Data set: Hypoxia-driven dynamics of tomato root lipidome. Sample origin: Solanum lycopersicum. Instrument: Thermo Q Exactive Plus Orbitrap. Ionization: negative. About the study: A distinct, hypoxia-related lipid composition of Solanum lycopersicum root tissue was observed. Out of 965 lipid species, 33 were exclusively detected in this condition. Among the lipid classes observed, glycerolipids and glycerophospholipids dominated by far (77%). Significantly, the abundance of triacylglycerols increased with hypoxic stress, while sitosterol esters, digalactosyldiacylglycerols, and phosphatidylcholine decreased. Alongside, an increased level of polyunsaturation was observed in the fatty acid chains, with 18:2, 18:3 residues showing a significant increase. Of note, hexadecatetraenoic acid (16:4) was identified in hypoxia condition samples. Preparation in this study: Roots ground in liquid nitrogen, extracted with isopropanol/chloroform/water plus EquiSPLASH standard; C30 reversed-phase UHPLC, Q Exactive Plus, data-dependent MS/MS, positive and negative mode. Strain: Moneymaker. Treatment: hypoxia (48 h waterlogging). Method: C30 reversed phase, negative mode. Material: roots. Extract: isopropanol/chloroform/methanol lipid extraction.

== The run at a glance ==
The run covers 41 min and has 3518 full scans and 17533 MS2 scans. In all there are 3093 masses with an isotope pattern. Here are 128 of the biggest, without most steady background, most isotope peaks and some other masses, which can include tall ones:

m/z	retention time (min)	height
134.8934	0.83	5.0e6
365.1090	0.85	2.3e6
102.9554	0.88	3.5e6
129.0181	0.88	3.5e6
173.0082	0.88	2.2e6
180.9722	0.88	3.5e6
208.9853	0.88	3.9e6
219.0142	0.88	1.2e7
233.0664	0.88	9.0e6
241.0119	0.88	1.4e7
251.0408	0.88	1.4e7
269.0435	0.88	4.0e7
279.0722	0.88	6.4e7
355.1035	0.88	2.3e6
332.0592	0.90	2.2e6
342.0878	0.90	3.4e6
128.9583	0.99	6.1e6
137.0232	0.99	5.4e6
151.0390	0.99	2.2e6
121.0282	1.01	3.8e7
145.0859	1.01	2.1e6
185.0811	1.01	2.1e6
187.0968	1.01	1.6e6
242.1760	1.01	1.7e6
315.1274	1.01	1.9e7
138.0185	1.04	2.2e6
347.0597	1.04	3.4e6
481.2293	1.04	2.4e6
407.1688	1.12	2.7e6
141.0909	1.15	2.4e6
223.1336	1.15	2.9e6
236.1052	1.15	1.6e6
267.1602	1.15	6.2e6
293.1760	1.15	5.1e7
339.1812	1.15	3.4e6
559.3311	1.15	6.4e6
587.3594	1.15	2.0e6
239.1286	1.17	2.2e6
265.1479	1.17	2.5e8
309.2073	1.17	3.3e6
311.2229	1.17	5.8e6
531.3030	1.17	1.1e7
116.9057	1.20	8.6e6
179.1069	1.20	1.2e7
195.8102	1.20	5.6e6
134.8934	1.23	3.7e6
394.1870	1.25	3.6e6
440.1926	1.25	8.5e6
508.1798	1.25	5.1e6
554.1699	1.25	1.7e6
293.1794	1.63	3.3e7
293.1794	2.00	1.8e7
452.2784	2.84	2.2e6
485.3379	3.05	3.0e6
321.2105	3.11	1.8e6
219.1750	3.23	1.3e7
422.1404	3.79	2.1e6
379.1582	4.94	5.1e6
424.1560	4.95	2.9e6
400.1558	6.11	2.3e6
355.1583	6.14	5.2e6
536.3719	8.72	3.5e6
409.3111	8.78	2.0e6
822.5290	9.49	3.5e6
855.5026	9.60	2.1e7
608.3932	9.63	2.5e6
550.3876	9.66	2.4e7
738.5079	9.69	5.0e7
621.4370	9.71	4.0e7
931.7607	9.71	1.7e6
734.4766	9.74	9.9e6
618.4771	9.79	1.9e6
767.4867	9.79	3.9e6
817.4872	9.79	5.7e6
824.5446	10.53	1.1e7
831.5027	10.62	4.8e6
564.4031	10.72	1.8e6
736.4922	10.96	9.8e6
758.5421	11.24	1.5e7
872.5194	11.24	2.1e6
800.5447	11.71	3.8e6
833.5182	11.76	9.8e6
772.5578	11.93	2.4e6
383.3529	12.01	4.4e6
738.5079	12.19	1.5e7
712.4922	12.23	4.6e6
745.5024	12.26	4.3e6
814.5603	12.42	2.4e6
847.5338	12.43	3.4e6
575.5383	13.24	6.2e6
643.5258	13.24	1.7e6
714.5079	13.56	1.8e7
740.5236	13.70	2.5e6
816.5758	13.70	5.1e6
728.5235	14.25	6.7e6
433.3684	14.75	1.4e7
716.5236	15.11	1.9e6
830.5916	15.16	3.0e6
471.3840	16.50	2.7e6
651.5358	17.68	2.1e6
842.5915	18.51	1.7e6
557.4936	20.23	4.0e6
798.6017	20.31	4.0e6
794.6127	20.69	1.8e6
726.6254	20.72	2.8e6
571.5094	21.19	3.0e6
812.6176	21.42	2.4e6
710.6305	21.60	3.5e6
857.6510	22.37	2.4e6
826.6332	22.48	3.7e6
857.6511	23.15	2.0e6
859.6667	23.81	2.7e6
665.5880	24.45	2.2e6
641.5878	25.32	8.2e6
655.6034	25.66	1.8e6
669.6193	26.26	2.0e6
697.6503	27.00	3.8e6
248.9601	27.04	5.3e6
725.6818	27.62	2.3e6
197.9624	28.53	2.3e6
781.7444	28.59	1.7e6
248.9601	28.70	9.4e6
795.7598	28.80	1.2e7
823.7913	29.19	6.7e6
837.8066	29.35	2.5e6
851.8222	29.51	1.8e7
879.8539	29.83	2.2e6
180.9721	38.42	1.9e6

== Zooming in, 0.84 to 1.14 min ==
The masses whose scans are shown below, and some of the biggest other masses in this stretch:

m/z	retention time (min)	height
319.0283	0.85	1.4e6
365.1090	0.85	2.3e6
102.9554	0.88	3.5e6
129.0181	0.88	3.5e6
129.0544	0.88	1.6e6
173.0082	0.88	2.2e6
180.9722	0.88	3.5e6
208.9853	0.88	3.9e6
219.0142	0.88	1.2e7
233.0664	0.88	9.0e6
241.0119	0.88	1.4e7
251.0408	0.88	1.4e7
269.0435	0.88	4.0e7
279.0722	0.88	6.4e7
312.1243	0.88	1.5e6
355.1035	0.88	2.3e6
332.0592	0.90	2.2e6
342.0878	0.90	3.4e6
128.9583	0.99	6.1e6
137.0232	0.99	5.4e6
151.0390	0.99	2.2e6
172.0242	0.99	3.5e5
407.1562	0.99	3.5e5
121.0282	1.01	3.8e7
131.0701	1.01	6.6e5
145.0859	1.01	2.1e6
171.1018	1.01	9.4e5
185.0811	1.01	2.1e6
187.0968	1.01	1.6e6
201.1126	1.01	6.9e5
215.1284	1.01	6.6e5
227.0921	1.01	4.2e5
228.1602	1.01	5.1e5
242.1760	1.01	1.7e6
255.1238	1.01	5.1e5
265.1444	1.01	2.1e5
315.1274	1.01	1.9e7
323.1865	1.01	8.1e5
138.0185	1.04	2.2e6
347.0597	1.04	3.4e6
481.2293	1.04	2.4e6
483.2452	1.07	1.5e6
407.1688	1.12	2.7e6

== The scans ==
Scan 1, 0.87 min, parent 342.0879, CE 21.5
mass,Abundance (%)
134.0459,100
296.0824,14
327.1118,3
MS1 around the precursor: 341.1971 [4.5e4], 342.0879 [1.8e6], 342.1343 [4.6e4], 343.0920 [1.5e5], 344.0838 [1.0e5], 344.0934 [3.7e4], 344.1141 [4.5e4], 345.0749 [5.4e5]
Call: The ion is C12H16N5O5S-. Confidence 1.00. Likely class: 5'-deoxyribonucleosides.
Assigned peaks:
  296.0824 C11H14N5O3S- loss of CH2O2
  134.0459 C4H8NO4-

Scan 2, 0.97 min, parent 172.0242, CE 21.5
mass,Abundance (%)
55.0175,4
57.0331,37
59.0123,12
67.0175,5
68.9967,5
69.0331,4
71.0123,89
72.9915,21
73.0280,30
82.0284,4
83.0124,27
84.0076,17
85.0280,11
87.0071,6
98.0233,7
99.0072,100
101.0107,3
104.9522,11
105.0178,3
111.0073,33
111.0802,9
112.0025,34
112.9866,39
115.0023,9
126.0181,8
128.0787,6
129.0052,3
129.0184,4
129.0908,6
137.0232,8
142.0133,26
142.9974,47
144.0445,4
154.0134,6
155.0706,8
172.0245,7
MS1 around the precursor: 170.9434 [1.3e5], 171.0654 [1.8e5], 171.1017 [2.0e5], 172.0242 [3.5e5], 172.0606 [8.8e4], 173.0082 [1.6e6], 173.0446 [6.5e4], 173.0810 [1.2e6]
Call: Losses from the precursor: CH2O to 142.0133, C2H4O2 to 112.0025.

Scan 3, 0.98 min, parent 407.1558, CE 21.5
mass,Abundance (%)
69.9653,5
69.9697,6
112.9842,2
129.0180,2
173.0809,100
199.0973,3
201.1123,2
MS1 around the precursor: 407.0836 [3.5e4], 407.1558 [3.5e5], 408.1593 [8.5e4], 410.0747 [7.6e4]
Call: The ion is C17H27O11-. Confidence 0.95.
Assigned peaks:
  173.0809 C8H13O4-

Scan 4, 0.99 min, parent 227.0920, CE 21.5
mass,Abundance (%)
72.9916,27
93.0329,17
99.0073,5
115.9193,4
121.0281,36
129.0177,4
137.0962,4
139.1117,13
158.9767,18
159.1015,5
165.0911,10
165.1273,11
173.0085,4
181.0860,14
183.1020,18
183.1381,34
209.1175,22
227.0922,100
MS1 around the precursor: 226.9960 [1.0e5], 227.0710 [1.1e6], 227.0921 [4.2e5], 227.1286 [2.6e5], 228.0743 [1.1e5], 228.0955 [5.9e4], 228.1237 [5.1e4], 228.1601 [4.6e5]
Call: Losses from the precursor: CO2 to 183.1020, CH2O2 to 181.0860. The spectrum may be mixed.

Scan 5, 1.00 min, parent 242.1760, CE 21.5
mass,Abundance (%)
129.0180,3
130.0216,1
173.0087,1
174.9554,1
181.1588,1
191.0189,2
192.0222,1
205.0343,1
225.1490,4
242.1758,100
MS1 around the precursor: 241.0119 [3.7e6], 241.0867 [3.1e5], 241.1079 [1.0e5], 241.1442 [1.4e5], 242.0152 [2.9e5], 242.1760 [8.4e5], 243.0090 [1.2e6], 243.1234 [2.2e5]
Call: Ion formula probably C13H24NO3-. A better scan would help confirm this.

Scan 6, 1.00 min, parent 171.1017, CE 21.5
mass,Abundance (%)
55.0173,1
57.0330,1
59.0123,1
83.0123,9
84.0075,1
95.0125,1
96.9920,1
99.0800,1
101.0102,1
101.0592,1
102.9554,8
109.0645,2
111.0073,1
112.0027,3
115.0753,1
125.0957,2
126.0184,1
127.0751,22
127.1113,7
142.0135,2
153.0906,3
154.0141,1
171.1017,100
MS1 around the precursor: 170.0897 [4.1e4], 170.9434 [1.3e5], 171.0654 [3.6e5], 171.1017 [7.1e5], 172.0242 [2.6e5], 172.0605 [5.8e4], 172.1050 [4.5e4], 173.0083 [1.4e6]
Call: Losses from the precursor: H2O to 153.0906, CO2 to 127.1113.

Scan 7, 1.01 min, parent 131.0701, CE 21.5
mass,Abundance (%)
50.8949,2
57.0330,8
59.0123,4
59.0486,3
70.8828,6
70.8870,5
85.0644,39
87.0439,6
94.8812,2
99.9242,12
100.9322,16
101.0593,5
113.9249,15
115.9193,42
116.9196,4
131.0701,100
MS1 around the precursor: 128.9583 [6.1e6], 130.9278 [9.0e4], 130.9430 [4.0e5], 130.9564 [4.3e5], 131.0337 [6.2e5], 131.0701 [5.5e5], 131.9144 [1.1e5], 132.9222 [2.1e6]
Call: Losses from the precursor: CH2O2 to 85.0644. The spectrum may be mixed.

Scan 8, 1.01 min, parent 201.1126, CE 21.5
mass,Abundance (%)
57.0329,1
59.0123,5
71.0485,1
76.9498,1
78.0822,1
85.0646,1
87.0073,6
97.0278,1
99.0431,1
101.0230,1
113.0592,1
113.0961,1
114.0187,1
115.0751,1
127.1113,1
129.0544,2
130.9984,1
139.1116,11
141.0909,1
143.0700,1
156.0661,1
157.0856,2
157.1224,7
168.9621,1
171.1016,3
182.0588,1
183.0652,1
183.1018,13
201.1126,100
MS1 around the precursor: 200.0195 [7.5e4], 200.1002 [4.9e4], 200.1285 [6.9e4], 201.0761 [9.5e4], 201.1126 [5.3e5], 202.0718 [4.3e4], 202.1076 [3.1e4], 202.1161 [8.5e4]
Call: The ion is C10H17O4-.

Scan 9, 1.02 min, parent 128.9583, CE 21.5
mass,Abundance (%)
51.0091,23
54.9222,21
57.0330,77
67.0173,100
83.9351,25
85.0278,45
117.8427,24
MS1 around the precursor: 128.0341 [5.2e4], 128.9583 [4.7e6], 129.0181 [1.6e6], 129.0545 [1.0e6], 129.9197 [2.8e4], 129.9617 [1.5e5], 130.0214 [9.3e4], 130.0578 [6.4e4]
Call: Reads as inorganic or metal-containing ion. A better scan would help confirm this. Confidence 0.78.

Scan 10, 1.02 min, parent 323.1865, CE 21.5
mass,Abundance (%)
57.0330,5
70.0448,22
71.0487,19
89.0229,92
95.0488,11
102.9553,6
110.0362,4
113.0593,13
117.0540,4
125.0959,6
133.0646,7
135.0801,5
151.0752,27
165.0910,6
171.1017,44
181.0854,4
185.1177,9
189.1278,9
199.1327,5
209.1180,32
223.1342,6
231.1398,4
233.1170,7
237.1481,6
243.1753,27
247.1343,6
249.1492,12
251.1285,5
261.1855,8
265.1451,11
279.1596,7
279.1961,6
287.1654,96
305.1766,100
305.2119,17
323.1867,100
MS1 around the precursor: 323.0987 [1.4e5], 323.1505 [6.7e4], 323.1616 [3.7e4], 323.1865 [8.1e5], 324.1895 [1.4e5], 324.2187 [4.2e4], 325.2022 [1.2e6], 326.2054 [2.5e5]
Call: The ion is C18H27O5-.

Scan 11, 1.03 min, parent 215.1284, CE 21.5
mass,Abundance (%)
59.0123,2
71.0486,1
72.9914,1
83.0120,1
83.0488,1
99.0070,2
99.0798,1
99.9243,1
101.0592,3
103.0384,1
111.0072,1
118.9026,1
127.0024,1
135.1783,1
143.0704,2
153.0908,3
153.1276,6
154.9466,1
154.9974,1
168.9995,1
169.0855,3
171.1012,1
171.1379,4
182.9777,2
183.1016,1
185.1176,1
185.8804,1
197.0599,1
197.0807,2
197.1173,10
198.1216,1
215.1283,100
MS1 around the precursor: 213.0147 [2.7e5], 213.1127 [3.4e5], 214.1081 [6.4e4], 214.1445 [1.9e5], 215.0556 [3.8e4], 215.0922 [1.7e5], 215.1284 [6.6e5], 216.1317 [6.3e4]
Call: Ion formula probably C11H19O4-. Confidence 0.76.
Assigned peaks:
  215.1283 C11H19O4- (precursor)
  197.1173 C11H17O3- loss of H2O
  185.1176 C10H17O3- loss of CH2O
  183.1016 C10H15O3- loss of CH4O
  171.1379 C10H19O2- loss of CO2
  153.1276 C10H17O- loss of CH2O3
  143.0704 C7H11O3- loss of C4H8O

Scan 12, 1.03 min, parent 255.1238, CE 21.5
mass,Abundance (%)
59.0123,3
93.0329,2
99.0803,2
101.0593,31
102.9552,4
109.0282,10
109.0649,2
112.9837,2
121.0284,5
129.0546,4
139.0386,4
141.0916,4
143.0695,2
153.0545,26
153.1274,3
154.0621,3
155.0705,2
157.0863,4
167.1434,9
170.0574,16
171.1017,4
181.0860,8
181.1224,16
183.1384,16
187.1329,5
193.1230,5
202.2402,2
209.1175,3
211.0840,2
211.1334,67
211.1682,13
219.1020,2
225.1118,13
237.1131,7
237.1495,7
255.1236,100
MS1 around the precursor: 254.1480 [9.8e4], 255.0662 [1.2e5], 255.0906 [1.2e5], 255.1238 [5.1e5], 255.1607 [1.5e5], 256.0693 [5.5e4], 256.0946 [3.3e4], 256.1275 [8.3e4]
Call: The ion is C13H19O5-. Confidence 0.97.
Assigned peaks:
  255.1236 C13H19O5- (precursor)
  237.1131 C13H17O4- loss of H2O
  211.1334 C12H19O3- loss of CO2
  209.1175 C12H17O3- loss of CH2O2
  193.1230 C12H17O2- loss of CH2O3
  183.1384 C11H19O2- loss of C2O3
  181.1224 C11H17O2- loss of C2H2O3
  181.0860 C10H13O3- loss of C3H6O2
  171.1017 C9H15O3- loss of C4H4O2
  170.0574 C8H10O4-•
  167.1434 C11H19O- loss of C2O4
  157.0863 C8H13O3- loss of C5H6O2
  153.1274 C10H17O-
  141.0916 C8H13O2-
  129.0546 C6H9O3-
  121.0284 C7H5O2-

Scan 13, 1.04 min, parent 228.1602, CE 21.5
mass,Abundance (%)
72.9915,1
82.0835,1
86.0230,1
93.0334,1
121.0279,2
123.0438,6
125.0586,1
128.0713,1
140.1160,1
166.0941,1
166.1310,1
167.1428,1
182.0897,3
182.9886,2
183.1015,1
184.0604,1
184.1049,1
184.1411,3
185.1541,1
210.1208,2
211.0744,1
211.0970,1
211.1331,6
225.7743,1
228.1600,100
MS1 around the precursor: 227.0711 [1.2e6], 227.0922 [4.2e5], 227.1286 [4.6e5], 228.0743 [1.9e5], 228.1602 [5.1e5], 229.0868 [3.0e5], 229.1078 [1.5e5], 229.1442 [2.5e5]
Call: Losses from the precursor: NH3 to 211.1331, HNCO to 185.1541, C2H7N to 183.1015.

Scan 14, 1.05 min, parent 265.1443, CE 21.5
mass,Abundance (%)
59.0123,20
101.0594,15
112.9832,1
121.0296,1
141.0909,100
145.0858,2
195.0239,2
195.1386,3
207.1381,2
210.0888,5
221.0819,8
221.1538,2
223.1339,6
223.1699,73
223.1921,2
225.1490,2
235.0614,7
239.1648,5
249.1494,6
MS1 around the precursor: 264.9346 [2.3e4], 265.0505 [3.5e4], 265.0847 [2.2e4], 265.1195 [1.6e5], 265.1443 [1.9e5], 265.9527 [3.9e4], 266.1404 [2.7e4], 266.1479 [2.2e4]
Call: Appears at about the same time as scan 10, whose fragments include this mass, so it may be a piece broken off in the ion source. From this scan alone: Ion formula probably C15H21O4-. Another ion of the same compound would help confirm this. The spectrum may be mixed.

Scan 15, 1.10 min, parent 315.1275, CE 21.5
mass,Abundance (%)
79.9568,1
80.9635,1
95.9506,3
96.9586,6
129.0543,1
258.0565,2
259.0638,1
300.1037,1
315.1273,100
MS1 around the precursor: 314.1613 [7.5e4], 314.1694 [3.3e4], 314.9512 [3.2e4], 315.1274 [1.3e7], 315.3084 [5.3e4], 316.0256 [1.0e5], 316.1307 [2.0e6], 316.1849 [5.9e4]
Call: Ion formula probably C15H23O5S-.

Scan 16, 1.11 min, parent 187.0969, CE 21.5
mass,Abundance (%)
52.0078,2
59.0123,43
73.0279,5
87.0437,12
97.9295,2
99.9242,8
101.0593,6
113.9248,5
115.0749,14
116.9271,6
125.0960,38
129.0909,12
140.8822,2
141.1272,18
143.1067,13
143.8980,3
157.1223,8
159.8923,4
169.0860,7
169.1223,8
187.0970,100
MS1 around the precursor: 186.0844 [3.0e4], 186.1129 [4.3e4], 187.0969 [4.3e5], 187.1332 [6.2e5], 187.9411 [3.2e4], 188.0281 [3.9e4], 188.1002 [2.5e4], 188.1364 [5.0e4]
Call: Ion formula probably C9H15O4-. The spectrum may be mixed.

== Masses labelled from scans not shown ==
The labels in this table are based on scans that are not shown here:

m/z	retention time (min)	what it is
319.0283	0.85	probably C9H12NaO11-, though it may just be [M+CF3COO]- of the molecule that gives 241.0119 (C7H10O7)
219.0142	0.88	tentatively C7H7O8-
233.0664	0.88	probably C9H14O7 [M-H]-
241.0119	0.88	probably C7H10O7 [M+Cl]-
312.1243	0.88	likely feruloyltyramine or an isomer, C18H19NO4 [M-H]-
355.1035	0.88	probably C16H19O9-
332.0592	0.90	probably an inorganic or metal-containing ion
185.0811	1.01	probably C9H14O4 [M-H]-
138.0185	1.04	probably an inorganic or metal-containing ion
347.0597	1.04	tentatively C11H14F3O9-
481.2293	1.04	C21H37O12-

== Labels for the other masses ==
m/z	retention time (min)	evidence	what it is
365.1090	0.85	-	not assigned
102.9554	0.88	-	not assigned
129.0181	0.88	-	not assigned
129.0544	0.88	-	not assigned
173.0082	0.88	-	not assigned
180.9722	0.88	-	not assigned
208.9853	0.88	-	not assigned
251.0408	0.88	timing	probably [M+HCOO]- of the molecule that gives 241.0119 (C7H10O7)
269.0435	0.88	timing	probably [M+Cl]- of the molecule that gives 233.0664 (C9H14O7)
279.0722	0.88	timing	probably [M+HCOO]- of the molecule that gives 233.0664 (C9H14O7)
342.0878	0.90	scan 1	C12H16N5O5S-
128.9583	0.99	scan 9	probably an inorganic or metal-containing ion
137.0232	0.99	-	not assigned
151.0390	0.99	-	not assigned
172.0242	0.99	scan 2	not assigned
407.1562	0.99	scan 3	C17H27O11-
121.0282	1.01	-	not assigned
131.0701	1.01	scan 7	not assigned
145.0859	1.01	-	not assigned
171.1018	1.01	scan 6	not assigned
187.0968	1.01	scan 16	tentatively C9H15O4- (the spectrum may be mixed)
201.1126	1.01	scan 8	probably C10H17O4-
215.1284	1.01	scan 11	tentatively C11H19O4-
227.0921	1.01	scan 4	not assigned
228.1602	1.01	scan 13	not assigned
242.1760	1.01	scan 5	tentatively C13H24NO3-
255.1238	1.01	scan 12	C13H19O5-
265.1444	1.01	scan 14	tentatively C15H21O4- (the spectrum may be mixed)
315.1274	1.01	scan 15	tentatively C15H23O5S-
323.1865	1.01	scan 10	probably C18H27O5-
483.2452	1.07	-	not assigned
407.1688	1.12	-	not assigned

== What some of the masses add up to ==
- At 0.88 min, 2 masses probably come from one molecule, C7H10O7: 241.0119 [M+Cl]- and 251.0408 [M+HCOO]-.
- At 0.88 min, 3 masses probably come from one molecule, C9H14O7: 233.0664 [M-H]-, 279.0722 [M+HCOO]- and 269.0435 [M+Cl]-.